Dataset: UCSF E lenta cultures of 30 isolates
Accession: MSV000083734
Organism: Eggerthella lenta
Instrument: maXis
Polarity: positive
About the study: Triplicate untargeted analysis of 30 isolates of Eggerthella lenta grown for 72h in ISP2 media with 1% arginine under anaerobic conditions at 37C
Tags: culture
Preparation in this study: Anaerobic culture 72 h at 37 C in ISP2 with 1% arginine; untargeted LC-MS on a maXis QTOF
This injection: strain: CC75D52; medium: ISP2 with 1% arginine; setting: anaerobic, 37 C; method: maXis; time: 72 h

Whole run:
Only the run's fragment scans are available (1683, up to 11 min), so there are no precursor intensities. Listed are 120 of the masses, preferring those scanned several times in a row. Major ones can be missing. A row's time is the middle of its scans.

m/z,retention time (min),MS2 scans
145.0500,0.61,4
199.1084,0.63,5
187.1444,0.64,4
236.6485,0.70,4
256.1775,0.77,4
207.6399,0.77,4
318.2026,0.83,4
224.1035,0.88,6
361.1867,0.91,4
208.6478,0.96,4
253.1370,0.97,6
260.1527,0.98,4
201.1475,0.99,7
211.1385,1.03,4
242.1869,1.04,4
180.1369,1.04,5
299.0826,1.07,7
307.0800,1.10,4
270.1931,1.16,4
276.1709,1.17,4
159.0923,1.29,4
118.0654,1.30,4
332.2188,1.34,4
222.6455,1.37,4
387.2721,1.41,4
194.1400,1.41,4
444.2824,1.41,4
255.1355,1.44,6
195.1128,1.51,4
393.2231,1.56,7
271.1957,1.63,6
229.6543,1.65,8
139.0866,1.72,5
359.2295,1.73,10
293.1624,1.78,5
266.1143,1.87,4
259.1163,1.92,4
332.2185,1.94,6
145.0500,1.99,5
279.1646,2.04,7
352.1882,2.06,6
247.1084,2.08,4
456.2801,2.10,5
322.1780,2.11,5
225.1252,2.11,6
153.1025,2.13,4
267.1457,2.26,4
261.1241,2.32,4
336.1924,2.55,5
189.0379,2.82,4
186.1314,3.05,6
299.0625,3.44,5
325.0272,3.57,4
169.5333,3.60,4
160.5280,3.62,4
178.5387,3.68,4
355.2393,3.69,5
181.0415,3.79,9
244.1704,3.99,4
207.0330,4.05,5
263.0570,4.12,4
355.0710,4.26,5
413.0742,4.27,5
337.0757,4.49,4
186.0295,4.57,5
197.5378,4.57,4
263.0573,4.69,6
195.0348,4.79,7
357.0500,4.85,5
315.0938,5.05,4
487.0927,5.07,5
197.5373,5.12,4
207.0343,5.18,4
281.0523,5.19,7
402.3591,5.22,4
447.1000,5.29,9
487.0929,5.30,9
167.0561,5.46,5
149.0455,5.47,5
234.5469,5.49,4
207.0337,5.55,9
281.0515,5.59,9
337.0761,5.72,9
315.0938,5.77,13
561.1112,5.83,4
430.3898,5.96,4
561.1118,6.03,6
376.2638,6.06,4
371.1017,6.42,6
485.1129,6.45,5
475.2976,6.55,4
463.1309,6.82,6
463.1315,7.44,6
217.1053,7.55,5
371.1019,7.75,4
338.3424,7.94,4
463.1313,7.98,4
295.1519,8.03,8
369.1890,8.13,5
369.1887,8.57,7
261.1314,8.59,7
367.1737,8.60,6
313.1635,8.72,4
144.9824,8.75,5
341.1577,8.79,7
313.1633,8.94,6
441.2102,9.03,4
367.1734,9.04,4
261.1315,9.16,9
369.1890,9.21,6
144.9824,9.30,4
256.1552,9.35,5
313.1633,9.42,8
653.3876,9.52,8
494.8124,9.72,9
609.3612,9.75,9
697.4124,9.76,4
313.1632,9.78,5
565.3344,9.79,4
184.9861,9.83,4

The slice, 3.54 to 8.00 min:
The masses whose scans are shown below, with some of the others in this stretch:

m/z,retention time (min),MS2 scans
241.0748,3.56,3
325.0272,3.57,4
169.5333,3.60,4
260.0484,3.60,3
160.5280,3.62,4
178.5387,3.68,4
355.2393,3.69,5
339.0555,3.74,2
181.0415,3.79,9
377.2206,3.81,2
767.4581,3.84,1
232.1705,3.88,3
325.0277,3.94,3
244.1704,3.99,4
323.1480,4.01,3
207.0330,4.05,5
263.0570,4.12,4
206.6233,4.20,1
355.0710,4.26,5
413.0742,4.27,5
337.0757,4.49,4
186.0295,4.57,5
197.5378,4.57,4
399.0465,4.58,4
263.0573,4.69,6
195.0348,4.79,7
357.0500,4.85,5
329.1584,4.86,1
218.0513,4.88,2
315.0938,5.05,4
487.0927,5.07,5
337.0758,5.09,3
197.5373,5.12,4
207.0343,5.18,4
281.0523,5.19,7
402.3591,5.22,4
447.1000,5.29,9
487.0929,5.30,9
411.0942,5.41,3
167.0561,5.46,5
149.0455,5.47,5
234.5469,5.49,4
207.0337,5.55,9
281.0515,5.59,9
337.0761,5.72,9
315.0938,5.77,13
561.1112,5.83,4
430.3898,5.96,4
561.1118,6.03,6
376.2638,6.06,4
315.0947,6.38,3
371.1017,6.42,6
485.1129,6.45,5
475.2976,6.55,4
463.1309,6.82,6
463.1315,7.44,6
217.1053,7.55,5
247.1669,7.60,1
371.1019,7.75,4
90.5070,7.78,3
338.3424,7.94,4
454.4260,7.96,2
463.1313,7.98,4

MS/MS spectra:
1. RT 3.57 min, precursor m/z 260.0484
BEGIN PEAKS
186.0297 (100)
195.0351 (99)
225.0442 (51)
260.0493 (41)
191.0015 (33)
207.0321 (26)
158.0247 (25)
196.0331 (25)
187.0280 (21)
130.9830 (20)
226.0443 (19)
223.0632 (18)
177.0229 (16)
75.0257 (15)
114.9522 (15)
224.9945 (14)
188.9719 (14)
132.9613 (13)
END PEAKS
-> Likely metal adduct ion. (p = 0.54)

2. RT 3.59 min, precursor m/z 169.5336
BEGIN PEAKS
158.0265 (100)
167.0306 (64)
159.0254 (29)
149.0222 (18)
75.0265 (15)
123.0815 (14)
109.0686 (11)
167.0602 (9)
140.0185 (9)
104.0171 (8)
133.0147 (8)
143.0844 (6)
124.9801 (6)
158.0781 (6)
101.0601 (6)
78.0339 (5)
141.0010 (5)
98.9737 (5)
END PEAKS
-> Unassigned.

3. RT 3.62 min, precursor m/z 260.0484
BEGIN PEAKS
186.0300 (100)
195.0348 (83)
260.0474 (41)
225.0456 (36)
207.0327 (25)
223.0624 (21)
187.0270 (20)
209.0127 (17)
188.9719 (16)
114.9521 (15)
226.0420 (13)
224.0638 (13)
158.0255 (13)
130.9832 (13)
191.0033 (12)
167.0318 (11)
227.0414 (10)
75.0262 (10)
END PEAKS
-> Likely metal adduct ion. (p = 0.54)

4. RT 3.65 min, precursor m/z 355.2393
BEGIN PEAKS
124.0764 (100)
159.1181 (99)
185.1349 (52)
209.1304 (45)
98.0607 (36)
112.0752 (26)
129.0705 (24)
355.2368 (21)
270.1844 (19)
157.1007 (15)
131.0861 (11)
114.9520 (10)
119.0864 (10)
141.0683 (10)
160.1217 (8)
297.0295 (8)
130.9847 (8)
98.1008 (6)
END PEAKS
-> Best ion formula, uncertain: C22H31N2O2+. (p = 0.77).
Peak formulas, by exact mass: m/z 355.2368 precursor; m/z 270.1844 C18H24NO+ loss of C4H7NO; m/z 159.1181 C12H15+ loss of C10H16N2O2; m/z 157.1007 C12H13+ loss of C10H18N2O2; m/z 131.0861 C10H11+; m/z 129.0705 C10H9+; m/z 124.0764 C7H10NO+; m/z 119.0864 C9H11+; m/z 112.0752 C6H10NO+; m/z 98.0607 C5H8NO+

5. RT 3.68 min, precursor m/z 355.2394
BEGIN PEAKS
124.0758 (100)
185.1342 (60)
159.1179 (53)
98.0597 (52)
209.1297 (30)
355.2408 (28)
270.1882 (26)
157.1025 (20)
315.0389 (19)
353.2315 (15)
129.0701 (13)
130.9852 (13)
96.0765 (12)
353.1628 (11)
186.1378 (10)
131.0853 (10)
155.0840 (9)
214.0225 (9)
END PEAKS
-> Best ion formula, uncertain: C22H31N2O2+. (p = 0.77).
Peak formulas, by exact mass: m/z 355.2408 precursor; m/z 209.1297 C11H17N2O2+ loss of C11H14; m/z 159.1179 C12H15+ loss of C10H16N2O2; m/z 157.1025 C12H13+ loss of C10H18N2O2; m/z 131.0853 C10H11+; m/z 129.0701 C10H9+; m/z 124.0758 C7H10NO+; m/z 98.0597 C5H8NO+

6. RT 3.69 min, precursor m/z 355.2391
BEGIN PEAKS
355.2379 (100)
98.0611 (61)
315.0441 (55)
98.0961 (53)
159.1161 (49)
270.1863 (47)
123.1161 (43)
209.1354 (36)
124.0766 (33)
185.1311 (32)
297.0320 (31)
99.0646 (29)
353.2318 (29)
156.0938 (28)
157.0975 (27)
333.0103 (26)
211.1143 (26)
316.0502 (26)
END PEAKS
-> C22H31N2O2+; most likely C22H30N2O2 as [M+H]+. No structure assigned. Much of the strong signal is not assigned to this ion.

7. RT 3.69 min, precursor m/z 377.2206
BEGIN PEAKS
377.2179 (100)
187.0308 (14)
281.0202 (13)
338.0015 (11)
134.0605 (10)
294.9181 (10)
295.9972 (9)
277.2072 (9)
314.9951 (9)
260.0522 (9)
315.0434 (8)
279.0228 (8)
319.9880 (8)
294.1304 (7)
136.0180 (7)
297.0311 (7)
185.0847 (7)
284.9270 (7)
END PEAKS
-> Best ion formula, uncertain: C22H30N2NaO2+. Another ion of the same compound would help confirm this.

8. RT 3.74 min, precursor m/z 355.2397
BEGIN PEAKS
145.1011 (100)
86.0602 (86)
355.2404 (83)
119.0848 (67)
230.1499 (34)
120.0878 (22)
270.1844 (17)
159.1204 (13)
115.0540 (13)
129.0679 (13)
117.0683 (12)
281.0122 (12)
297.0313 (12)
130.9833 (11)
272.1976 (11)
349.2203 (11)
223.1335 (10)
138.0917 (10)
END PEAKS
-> Best ion formula, uncertain: C22H31N2O2+. (p = 0.57).
Peak formulas, by exact mass: m/z 355.2404 precursor; m/z 270.1844 C18H24NO+ loss of C4H7NO; m/z 145.1011 C11H13+; m/z 138.0917 C8H12NO+; m/z 119.0848 C9H11+; m/z 115.0540 C9H7+; m/z 86.0602 C4H8NO+

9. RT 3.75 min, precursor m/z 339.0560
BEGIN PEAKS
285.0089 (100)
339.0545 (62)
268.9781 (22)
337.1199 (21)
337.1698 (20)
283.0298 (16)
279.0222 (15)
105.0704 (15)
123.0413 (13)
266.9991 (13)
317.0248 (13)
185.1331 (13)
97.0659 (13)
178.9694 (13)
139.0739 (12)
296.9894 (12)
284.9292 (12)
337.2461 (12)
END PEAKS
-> By mass alone: 105.0704 C8H9+, 97.0659 C6H9O+.

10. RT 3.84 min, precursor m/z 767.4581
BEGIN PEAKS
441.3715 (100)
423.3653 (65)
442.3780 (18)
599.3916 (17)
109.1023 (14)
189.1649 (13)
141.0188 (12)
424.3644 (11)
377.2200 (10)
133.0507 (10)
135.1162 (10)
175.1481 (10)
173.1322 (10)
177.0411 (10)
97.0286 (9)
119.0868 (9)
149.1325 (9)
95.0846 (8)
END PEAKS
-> The ion is C41H67O13+. (p = 0.98).
Peak formulas, by exact mass: m/z 599.3916 C36H55O7+ loss of C5H12O6; m/z 441.3715 C30H49O2+; m/z 423.3653 C30H47O+; m/z 377.2200 C18H33O8+; m/z 189.1649 C14H21+; m/z 175.1481 C13H19+; m/z 173.1322 C13H17+; m/z 149.1325 C11H17+; m/z 141.0188 C6H5O4+; m/z 135.1162 C10H15+; m/z 133.0507 C5H9O4+; m/z 109.1023 C8H13+; m/z 97.0286 C5H5O2+

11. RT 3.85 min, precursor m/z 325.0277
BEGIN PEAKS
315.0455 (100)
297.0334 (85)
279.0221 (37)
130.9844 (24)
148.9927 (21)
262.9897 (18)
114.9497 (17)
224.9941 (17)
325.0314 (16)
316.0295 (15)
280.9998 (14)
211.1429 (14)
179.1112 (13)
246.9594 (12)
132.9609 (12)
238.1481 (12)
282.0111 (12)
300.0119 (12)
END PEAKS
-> Precursor loses CO to 297.0334, CH2O2 to 279.0221.

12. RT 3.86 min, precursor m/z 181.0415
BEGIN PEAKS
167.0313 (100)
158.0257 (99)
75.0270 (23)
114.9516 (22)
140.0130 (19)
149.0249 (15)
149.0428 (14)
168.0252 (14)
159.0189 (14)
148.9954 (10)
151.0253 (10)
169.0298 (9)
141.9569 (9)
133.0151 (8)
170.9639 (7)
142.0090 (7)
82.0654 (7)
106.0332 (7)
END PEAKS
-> By mass alone: 82.0654 C5H8N+.

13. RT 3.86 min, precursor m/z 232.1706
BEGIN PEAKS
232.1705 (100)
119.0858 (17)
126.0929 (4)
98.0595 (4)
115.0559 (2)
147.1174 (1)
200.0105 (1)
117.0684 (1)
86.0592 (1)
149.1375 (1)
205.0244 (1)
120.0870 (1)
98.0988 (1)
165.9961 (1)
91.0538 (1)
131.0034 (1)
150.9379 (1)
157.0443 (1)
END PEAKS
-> C15H22NO+; most likely C15H21NO as [M+H]+. No structure assigned. (p = 0.81).
Peak formulas, by exact mass: m/z 232.1705 precursor; m/z 147.1174 C11H15+ loss of C4H7NO; m/z 119.0858 C9H11+ loss of C6H11NO; m/z 98.0595 C5H8NO+ loss of C10H14; m/z 91.0538 C7H7+ loss of C8H15NO

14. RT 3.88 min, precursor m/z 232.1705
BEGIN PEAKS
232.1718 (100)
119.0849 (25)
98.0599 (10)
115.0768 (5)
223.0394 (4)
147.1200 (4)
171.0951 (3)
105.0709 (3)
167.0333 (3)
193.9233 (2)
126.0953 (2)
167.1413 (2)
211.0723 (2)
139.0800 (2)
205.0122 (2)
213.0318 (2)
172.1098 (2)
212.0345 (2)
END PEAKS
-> Ranked ion formulas (unconfirmed): C15H22NO+ 0.30. By mass alone: 105.0709 C8H9+.

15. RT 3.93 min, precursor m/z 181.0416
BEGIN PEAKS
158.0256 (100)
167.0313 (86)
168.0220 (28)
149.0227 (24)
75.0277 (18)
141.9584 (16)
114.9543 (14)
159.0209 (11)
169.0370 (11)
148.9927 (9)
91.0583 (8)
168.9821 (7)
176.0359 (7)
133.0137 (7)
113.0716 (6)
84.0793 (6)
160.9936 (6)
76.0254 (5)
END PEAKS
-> No confident match or formula.

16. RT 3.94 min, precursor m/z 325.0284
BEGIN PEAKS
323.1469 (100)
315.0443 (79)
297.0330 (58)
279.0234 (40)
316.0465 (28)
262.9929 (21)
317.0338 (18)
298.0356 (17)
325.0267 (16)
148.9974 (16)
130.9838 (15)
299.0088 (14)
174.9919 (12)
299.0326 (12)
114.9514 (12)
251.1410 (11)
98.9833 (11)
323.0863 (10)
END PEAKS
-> Likely siloxane background ion. A better scan would help confirm this. (p = 0.86)

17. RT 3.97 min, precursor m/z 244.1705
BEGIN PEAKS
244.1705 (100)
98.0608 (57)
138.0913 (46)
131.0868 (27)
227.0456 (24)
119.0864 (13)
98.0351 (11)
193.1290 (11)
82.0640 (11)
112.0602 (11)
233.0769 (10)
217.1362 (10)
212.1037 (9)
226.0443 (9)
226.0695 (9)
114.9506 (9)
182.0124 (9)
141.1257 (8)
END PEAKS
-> Best ion formula, uncertain: C16H22NO+.

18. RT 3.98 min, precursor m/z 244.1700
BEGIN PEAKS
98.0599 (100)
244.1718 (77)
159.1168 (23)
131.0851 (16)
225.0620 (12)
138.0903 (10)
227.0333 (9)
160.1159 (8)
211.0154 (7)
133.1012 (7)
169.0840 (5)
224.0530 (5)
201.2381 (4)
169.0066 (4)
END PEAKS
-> The ion is C16H22NO+. (p = 0.98).
Peak formulas, by exact mass: m/z 244.1718 precursor; m/z 159.1168 C12H15+ loss of C4H7NO; m/z 133.1012 C10H13+ loss of C6H9NO; m/z 131.0851 C10H11+ loss of C6H11NO; m/z 98.0599 C5H8NO+ loss of C11H14

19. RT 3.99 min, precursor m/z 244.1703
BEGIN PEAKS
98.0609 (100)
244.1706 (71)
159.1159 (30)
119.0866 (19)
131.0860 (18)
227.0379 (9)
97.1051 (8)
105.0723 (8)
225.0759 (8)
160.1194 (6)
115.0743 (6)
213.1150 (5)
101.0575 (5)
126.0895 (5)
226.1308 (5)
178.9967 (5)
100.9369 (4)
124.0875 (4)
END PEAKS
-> C16H22NO+; most likely C16H21NO as [M+H]+. No structure assigned. (p = 0.82).
Peak formulas, by exact mass: m/z 244.1706 precursor; m/z 131.0860 C10H11+ loss of C6H11NO; m/z 119.0866 C9H11+ loss of C7H11NO; m/z 98.0609 C5H8NO+ loss of C11H14

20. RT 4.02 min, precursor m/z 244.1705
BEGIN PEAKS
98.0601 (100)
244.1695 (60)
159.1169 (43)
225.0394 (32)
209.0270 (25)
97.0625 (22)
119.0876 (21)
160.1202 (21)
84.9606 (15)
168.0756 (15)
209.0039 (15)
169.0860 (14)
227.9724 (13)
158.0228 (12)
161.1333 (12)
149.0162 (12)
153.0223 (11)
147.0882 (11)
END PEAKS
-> Best ion formula, uncertain: C16H22NO+. Much of the strong signal is not assigned to this ion.

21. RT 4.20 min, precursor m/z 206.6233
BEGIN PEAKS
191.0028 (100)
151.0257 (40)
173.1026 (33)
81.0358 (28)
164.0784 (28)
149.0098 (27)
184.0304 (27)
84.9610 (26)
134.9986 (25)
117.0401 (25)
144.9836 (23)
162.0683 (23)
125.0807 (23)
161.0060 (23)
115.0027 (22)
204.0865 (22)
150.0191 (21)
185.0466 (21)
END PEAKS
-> No confident match or formula.

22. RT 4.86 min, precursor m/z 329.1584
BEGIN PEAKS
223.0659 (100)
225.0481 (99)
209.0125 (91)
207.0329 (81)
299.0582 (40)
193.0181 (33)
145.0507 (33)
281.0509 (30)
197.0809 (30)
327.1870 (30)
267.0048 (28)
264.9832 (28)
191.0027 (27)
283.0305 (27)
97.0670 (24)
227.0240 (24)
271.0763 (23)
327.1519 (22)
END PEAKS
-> No annotation.

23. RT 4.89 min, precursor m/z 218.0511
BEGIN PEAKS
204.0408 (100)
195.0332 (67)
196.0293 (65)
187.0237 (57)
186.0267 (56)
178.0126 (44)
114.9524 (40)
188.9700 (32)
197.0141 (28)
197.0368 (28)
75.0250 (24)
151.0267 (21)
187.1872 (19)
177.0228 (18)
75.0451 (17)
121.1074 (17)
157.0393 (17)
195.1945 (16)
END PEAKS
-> By mass alone: 75.0451 C3H7O2+.

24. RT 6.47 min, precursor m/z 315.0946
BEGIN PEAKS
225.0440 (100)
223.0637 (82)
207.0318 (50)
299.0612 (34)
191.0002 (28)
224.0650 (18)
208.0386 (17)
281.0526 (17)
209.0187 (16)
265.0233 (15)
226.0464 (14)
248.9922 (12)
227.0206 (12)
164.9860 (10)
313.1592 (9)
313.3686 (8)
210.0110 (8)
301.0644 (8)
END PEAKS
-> Unassigned.

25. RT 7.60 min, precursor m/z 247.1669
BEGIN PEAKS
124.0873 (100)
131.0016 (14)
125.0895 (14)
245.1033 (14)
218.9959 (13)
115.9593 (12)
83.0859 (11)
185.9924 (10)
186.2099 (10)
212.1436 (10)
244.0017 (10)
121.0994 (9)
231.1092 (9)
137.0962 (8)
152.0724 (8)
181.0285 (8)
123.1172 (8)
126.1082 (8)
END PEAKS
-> The ion at 124.0873 would be the monomer if this is a proton-bound dimer. By mass alone: 123.1172 C9H15+, 83.0859 C6H11+.

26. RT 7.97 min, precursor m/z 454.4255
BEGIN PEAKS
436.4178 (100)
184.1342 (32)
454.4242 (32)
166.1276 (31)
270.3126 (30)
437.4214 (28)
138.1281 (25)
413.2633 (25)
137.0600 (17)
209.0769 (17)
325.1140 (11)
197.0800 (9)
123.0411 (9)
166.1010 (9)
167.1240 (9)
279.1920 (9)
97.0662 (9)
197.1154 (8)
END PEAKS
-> The ion is C28H56NO3+. (p = 0.93).
Peak formulas, by exact mass: m/z 454.4242 precursor; m/z 436.4178 C28H54NO2+ loss of H2O; m/z 184.1342 C10H18NO2+; m/z 138.1281 C9H16N+; m/z 137.0600 C8H9O2+

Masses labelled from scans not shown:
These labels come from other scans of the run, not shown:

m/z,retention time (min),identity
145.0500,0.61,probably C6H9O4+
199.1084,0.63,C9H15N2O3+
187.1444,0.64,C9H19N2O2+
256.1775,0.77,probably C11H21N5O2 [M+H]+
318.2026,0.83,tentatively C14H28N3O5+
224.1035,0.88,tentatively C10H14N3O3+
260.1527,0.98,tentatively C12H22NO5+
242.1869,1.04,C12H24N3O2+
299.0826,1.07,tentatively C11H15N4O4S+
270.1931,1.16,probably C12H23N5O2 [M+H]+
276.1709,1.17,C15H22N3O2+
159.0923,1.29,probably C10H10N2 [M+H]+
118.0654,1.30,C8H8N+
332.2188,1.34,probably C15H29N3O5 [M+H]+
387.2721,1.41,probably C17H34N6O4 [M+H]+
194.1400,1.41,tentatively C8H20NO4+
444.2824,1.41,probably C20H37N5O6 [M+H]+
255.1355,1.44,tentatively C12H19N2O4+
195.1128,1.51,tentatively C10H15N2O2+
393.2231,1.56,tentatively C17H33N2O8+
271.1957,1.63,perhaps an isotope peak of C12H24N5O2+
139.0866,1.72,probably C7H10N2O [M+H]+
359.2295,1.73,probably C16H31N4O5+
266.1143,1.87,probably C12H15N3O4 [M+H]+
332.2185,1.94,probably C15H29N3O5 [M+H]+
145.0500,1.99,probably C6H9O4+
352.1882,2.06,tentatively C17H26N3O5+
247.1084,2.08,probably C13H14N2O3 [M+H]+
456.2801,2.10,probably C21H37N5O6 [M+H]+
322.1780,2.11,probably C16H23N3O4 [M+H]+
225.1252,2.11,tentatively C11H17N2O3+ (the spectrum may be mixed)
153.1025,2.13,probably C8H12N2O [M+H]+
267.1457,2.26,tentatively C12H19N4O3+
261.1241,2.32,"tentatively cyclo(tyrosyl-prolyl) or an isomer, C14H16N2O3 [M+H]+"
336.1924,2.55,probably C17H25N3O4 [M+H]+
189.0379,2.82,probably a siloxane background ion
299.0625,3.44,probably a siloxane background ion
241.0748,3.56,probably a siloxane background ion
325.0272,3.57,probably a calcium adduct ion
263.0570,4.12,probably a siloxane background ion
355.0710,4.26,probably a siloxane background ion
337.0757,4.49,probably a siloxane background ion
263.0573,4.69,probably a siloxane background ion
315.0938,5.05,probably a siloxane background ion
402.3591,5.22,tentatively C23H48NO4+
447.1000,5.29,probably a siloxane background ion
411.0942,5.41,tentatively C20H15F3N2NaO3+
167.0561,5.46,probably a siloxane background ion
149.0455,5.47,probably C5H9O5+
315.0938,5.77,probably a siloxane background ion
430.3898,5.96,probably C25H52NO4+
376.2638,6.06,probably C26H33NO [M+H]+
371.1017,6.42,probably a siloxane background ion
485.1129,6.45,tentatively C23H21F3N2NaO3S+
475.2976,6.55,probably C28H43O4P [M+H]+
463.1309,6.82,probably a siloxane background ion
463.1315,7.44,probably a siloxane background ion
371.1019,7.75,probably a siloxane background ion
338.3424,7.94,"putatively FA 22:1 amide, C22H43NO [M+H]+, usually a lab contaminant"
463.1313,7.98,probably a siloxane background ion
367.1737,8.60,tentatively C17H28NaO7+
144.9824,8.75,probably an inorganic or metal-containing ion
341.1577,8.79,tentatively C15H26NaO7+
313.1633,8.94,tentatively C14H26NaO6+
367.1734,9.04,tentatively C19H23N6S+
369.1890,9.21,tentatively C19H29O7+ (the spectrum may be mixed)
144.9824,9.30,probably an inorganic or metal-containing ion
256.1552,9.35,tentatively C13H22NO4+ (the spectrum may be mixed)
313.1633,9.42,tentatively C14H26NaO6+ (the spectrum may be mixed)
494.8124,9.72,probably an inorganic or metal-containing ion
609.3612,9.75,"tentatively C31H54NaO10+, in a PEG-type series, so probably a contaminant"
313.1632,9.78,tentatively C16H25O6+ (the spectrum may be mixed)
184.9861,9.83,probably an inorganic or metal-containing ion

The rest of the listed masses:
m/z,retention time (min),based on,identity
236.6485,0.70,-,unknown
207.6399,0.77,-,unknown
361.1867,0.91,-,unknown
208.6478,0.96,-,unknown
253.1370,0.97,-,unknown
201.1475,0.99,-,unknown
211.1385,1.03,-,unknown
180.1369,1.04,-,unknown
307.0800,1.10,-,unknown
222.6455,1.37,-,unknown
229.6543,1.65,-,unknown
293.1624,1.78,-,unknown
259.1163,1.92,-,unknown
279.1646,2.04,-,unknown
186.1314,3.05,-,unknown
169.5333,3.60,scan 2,unknown
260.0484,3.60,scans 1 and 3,probably a metal adduct ion
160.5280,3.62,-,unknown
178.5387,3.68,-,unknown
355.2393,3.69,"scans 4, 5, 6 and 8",probably C22H30N2O2 [M+H]+ (the spectrum may be mixed)
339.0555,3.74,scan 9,unknown
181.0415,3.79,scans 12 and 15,unknown
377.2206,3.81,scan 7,tentatively C22H30N2NaO2+
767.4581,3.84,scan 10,C41H67O13+
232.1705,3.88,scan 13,probably C15H21NO [M+H]+
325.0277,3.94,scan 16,probably a siloxane background ion
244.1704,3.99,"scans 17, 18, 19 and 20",probably C16H21NO [M+H]+
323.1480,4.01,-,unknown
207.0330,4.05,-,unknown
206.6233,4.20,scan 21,unknown
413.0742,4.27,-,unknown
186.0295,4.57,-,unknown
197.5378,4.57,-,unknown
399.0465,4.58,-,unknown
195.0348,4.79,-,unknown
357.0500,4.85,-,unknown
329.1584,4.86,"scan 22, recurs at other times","unknown (perhaps background, or a peak's tail)"
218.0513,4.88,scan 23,unknown
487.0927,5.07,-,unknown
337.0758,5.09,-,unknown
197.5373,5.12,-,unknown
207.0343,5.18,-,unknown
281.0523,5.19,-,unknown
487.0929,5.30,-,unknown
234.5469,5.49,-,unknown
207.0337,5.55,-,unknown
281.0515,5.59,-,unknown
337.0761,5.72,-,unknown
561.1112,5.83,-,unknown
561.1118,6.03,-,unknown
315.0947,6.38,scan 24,unknown
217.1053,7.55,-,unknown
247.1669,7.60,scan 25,unknown
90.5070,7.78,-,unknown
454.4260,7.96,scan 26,C28H56NO3+
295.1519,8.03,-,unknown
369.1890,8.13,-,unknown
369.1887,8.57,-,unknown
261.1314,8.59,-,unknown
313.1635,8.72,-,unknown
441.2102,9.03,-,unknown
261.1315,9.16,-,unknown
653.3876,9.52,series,"likely an ethoxylated polymer, one of a series with steps of C2H4O"
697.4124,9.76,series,"likely an ethoxylated polymer, one of a series with steps of C2H4O"
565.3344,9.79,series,"likely an ethoxylated polymer, one of a series with steps of C2H4O"